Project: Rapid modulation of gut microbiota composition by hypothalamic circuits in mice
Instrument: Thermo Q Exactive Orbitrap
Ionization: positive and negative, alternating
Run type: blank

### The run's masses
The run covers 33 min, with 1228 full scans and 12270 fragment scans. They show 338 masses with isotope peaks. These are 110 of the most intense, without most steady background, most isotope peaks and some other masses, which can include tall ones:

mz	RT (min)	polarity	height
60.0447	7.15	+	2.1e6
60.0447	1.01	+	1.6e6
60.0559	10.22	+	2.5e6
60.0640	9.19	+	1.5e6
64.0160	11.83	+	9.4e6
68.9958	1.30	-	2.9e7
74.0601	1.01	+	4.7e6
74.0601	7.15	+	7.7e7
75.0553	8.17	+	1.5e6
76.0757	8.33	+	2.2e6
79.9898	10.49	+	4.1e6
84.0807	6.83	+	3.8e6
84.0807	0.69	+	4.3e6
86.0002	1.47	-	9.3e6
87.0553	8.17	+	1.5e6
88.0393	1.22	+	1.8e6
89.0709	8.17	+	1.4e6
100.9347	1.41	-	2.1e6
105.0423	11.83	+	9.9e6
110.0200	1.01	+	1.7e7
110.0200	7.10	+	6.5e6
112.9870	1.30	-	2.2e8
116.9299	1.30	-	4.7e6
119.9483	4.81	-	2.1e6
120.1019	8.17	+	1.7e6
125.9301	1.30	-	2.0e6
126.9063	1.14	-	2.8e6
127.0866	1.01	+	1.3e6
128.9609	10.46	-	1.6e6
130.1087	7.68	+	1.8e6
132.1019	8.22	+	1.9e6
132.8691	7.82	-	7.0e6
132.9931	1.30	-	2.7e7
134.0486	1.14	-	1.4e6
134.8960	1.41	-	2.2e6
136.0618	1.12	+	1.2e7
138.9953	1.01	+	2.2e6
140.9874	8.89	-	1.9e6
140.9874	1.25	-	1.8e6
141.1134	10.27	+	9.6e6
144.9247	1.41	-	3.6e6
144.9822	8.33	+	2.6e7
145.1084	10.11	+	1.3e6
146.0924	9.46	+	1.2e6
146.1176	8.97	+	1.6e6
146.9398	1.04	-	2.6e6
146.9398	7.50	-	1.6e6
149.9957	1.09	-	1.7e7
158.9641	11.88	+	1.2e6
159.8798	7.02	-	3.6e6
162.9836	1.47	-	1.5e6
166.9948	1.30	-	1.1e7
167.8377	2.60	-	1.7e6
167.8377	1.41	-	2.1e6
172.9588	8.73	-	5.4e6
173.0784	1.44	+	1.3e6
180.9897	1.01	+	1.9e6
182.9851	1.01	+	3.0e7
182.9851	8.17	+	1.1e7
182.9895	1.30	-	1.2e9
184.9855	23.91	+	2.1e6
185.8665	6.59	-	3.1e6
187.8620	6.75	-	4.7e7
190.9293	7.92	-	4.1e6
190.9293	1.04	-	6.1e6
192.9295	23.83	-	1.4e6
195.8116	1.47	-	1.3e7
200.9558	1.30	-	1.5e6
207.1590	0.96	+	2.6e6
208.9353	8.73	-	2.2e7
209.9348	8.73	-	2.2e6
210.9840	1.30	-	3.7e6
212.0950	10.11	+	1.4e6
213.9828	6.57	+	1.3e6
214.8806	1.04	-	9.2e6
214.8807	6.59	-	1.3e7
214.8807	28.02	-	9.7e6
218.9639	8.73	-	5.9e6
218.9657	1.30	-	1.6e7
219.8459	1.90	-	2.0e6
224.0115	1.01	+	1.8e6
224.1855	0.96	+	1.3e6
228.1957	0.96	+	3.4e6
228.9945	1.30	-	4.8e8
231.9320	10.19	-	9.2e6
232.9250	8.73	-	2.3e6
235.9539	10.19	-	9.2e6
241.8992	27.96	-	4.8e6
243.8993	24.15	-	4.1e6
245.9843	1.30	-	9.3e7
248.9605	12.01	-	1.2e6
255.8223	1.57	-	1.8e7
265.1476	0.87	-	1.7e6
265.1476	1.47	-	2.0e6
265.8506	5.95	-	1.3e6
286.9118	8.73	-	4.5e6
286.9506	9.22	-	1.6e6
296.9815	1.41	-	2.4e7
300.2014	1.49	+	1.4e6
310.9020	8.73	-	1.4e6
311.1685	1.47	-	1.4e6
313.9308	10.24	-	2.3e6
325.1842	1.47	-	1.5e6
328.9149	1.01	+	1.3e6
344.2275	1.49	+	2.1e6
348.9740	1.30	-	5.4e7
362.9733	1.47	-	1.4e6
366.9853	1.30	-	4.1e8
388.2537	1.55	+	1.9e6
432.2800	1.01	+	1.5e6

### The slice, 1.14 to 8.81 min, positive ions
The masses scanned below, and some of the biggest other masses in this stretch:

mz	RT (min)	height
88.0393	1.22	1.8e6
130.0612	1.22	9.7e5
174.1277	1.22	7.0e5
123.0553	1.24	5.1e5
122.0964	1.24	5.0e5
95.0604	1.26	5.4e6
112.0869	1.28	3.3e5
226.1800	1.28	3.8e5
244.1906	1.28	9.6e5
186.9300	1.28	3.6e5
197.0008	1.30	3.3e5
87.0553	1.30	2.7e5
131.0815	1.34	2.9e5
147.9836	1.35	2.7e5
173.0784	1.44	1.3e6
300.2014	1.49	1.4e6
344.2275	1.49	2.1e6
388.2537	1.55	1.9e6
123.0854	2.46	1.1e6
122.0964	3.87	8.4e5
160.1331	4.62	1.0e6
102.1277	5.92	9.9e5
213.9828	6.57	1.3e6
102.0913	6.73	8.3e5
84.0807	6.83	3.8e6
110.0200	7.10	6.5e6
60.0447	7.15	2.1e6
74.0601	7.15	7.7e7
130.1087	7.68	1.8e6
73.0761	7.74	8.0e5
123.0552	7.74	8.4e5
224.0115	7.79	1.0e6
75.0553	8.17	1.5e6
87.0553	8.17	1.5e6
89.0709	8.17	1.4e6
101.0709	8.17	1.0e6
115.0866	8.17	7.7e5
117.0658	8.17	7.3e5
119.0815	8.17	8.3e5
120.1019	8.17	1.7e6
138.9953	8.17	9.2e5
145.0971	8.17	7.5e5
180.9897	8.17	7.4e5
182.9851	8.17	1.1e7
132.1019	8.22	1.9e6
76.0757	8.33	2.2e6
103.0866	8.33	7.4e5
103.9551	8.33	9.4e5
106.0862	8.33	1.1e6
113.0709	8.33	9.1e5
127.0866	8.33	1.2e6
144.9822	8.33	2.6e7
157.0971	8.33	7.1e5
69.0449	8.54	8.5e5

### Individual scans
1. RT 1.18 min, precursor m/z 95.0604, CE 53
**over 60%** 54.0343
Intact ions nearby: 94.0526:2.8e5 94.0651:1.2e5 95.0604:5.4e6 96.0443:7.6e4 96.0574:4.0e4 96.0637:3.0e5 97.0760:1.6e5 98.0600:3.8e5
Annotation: Composition C5H7N2+; not identified further.

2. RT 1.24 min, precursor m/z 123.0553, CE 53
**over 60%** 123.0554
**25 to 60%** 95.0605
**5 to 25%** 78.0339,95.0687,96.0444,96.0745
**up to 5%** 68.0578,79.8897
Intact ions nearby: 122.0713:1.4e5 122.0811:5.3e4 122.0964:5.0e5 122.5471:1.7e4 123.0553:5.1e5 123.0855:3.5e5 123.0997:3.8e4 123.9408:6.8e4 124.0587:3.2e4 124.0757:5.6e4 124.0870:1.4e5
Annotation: Ion C6H7N2O+, likely [M+H]+ of C6H6N2O; structure open.
Ranked candidates for C6H6N2O [M+H]+: Nicotinamide, NC(=O)c1cccnc1 0.05 | 2-amino-4-iminocyclohexa-2,5-dien-1-one, N=C1C=CC(=O)C(N)=C1 0.05 | Isonicotinamide, NC(=O)c1ccncc1 0.05 | 4,5-dihydro-1H-pyrrolo[3,4-b]pyrrol-6-one, O=C1NCc2cc[nH]c21 0.03 | none of these 0.82

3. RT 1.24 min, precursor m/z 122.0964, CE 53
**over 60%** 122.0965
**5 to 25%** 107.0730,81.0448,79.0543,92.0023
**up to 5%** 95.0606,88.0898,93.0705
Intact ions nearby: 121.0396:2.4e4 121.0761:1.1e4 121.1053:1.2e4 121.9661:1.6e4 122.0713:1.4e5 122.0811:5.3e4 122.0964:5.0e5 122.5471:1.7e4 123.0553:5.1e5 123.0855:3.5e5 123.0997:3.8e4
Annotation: Ion C8H12N+, likely [M+H]+ of C8H11N; structure open.
Ranked candidates for C8H11N [M+H]+: 3,5-Xylidine, Cc1cc(C)cc(N)c1 0.39 | 2,4,6-Trimethylpyridine, Cc1cc(C)nc(C)c1 0.13 | 2,5-Xylidine, Cc1ccc(C)c(N)c1 0.06 | none of these 0.42

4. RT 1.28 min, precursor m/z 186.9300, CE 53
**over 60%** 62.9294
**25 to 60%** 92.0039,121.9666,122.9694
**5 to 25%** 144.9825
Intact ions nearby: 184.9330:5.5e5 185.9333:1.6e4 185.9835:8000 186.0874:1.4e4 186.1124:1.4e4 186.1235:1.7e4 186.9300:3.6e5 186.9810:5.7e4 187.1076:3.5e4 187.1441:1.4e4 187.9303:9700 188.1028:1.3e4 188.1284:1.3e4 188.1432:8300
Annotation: Likely inorganic or metal-containing ion.

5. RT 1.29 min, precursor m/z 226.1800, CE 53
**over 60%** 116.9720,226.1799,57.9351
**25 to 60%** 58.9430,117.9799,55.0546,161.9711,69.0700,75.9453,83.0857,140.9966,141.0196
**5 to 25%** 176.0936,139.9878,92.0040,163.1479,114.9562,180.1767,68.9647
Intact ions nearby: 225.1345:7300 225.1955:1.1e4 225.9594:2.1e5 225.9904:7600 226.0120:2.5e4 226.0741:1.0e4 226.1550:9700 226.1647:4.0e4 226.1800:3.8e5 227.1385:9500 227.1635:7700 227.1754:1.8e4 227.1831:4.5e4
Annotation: Best ion formula, uncertain: C13H24NO2+. A better scan would help confirm this. Much of the strong signal is not assigned to this ion.

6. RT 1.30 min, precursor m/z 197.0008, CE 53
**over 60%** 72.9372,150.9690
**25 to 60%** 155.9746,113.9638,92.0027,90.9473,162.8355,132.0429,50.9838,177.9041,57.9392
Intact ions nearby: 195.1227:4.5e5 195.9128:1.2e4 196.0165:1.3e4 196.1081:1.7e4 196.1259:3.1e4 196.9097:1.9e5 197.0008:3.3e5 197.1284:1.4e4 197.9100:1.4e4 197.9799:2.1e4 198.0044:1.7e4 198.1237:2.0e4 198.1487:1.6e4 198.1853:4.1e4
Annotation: Likely inorganic or metal-containing ion.

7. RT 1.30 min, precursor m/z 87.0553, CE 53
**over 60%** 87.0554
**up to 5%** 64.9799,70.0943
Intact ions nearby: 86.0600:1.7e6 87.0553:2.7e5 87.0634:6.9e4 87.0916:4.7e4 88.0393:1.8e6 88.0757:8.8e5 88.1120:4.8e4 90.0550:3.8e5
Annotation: Best ion formula, uncertain: C3H7N2O+. May be an in-source fragment.

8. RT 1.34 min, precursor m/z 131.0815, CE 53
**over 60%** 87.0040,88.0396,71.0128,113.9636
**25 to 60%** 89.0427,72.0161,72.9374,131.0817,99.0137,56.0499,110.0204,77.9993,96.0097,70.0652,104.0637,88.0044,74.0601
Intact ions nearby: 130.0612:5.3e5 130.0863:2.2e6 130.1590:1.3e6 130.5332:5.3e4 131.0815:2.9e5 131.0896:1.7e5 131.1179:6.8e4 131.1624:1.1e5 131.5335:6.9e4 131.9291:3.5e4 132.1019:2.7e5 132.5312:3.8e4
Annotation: Composition C5H11N2O2+; not identified further. Another ion of the same compound would help confirm this. Much of the strong signal is not assigned to this ion. The spectrum may be mixed.

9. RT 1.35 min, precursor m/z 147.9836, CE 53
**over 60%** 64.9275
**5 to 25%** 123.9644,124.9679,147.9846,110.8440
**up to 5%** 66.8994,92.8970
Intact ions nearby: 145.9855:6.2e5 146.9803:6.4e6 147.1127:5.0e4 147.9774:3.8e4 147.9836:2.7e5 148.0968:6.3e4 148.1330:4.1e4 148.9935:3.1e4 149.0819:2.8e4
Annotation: Likely inorganic or metal-containing ion.

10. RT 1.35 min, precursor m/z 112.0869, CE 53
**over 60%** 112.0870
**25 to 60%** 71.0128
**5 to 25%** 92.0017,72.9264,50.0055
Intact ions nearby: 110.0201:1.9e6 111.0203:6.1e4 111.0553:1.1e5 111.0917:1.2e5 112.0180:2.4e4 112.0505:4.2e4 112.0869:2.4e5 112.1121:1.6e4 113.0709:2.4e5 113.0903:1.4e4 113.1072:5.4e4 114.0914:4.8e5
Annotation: Composition C5H10N3+; not identified further. Another ion of the same compound would help confirm this.

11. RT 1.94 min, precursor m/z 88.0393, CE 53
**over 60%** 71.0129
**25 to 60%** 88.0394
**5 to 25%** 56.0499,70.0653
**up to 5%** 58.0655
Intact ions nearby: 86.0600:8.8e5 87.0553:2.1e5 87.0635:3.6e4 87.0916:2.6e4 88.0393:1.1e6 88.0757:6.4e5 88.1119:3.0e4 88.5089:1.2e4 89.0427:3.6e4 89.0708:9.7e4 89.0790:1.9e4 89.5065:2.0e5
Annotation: Composition C3H6NO2+; not identified further.

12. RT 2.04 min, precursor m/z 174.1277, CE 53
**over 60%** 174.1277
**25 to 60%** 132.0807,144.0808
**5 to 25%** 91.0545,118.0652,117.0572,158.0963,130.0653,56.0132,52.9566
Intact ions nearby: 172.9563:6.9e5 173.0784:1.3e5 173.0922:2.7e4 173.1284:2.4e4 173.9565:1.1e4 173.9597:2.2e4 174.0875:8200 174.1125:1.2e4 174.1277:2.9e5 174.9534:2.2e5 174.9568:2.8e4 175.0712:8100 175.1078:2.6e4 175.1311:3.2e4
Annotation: C12H15N, [M+H]+: 2,2,4-Trimethyl-1,2-dihydroquinoline or an isomer (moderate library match). CC1=CC(C)(C)Nc2ccccc21. (Organoheterocyclic compounds / Quinolines and derivatives)

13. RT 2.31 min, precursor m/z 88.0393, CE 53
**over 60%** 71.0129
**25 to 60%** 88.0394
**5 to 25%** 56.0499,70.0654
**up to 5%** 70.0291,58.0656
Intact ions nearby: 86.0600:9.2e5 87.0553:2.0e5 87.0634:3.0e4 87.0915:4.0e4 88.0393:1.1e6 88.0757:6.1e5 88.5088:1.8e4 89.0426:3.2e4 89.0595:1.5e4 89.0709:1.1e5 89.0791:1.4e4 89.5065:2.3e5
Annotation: Assigned ions: 71.0129 C3H3O2+, 70.0291 C3H4NO+. Composition C3H6NO2+; not identified further.

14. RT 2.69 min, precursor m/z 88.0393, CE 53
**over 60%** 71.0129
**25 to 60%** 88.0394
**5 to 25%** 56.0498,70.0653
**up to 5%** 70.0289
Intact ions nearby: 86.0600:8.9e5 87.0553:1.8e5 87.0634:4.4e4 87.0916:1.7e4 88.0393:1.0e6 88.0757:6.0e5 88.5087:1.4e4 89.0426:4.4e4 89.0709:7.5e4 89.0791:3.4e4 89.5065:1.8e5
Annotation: Composition C3H6NO2+; not identified further.

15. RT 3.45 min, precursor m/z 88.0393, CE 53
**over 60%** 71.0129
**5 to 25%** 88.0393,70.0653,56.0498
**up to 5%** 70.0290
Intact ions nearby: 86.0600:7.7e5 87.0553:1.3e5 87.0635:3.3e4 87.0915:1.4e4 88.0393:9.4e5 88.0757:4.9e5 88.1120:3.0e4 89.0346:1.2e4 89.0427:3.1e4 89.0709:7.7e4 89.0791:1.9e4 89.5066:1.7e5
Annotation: Composition C3H6NO2+; not identified further.

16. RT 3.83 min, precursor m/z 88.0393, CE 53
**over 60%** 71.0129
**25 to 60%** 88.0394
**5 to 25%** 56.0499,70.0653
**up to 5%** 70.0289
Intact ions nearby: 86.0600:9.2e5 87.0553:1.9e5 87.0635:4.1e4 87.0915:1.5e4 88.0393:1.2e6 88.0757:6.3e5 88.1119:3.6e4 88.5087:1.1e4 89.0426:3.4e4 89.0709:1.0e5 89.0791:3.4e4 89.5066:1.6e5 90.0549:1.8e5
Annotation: Composition C3H6NO2+; not identified further.

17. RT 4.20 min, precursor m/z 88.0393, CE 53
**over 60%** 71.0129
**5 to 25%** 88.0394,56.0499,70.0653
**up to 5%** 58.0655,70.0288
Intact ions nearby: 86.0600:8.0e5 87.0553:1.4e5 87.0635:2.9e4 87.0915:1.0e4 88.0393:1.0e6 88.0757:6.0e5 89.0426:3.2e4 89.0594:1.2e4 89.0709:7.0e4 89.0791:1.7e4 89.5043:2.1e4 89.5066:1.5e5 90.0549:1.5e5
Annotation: Composition C3H6NO2+; not identified further.

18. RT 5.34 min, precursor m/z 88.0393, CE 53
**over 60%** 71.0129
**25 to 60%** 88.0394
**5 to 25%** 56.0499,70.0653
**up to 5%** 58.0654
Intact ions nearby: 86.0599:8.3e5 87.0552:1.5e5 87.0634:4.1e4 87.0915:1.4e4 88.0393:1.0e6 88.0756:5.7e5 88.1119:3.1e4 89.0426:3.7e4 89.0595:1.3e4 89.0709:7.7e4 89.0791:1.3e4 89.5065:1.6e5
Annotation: Composition C3H6NO2+; not identified further.

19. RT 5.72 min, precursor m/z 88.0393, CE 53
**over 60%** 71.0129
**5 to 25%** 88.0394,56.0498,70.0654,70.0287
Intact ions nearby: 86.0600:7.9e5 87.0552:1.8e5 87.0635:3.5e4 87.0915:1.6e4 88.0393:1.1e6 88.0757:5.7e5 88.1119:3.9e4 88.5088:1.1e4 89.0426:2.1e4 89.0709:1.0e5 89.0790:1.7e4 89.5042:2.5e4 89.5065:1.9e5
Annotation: Composition C3H6NO2+; not identified further.

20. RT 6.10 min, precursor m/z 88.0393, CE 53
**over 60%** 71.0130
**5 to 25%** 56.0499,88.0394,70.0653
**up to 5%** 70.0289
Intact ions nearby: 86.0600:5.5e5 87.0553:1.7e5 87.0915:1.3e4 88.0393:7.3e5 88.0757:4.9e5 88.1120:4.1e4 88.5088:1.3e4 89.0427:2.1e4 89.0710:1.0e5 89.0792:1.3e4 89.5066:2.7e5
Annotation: Composition C3H6NO2+; not identified further.

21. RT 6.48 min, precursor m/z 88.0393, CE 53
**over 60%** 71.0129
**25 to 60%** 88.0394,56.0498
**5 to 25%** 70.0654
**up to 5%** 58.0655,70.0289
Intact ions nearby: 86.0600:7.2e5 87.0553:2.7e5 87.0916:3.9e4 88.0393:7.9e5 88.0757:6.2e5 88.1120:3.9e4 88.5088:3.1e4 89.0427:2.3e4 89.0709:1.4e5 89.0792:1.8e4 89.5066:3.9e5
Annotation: Composition C3H6NO2+; not identified further.

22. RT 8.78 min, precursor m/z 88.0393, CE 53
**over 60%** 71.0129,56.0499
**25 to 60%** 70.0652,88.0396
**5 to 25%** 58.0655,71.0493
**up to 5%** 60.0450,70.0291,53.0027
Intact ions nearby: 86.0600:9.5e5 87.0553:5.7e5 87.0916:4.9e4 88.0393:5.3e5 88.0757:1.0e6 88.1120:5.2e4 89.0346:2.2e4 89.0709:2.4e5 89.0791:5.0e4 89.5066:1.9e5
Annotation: Composition C3H6NO2+; not identified further. The spectrum may be mixed.

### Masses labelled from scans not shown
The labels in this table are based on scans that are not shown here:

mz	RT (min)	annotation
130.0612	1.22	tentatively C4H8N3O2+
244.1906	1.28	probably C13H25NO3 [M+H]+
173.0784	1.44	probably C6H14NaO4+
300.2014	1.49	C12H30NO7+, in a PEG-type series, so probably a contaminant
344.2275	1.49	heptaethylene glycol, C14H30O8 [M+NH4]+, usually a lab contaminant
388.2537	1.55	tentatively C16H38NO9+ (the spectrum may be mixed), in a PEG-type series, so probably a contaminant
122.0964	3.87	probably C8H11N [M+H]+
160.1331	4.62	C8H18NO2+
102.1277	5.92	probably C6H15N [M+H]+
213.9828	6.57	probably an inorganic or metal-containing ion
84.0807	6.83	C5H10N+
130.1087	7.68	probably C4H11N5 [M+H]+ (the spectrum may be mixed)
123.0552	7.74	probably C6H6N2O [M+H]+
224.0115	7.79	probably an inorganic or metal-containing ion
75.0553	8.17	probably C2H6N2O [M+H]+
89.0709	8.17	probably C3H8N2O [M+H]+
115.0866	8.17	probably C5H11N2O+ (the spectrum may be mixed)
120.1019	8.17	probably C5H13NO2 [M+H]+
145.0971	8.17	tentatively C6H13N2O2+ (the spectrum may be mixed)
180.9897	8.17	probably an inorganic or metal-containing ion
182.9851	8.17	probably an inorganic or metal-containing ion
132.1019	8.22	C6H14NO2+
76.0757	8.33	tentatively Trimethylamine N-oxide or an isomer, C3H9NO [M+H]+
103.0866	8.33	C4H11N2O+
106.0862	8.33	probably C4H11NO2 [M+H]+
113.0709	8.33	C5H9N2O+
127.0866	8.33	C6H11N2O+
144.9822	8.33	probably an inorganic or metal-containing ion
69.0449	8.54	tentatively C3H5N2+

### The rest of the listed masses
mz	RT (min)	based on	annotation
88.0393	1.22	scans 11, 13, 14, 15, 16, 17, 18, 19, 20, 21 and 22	C3H6NO2+
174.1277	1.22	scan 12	tentatively 2,2,4-Trimethyl-1,2-dihydroquinoline or an isomer, C12H15N [M+H]+, usually a lab contaminant
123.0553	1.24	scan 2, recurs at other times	probably C6H6N2O [M+H]+ (perhaps background, or a peak's tail)
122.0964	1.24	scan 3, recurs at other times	probably C8H11N [M+H]+ (perhaps background, or a peak's tail)
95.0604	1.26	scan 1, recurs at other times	C5H7N2+ (perhaps background, or a peak's tail)
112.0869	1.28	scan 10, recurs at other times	probably C5H10N3+ (perhaps background, or a peak's tail)
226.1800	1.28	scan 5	tentatively C13H24NO2+ (the spectrum may be mixed)
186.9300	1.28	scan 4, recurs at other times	probably an inorganic or metal-containing ion (perhaps background, or a peak's tail)
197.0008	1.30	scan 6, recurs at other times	probably an inorganic or metal-containing ion (perhaps background, or a peak's tail)
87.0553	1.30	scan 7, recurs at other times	tentatively C3H7N2O+ (perhaps background, or a peak's tail)
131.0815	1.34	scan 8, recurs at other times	probably C5H11N2O2+ (the spectrum may be mixed) (perhaps background, or a peak's tail)
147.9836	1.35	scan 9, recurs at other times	probably an inorganic or metal-containing ion (perhaps background, or a peak's tail)
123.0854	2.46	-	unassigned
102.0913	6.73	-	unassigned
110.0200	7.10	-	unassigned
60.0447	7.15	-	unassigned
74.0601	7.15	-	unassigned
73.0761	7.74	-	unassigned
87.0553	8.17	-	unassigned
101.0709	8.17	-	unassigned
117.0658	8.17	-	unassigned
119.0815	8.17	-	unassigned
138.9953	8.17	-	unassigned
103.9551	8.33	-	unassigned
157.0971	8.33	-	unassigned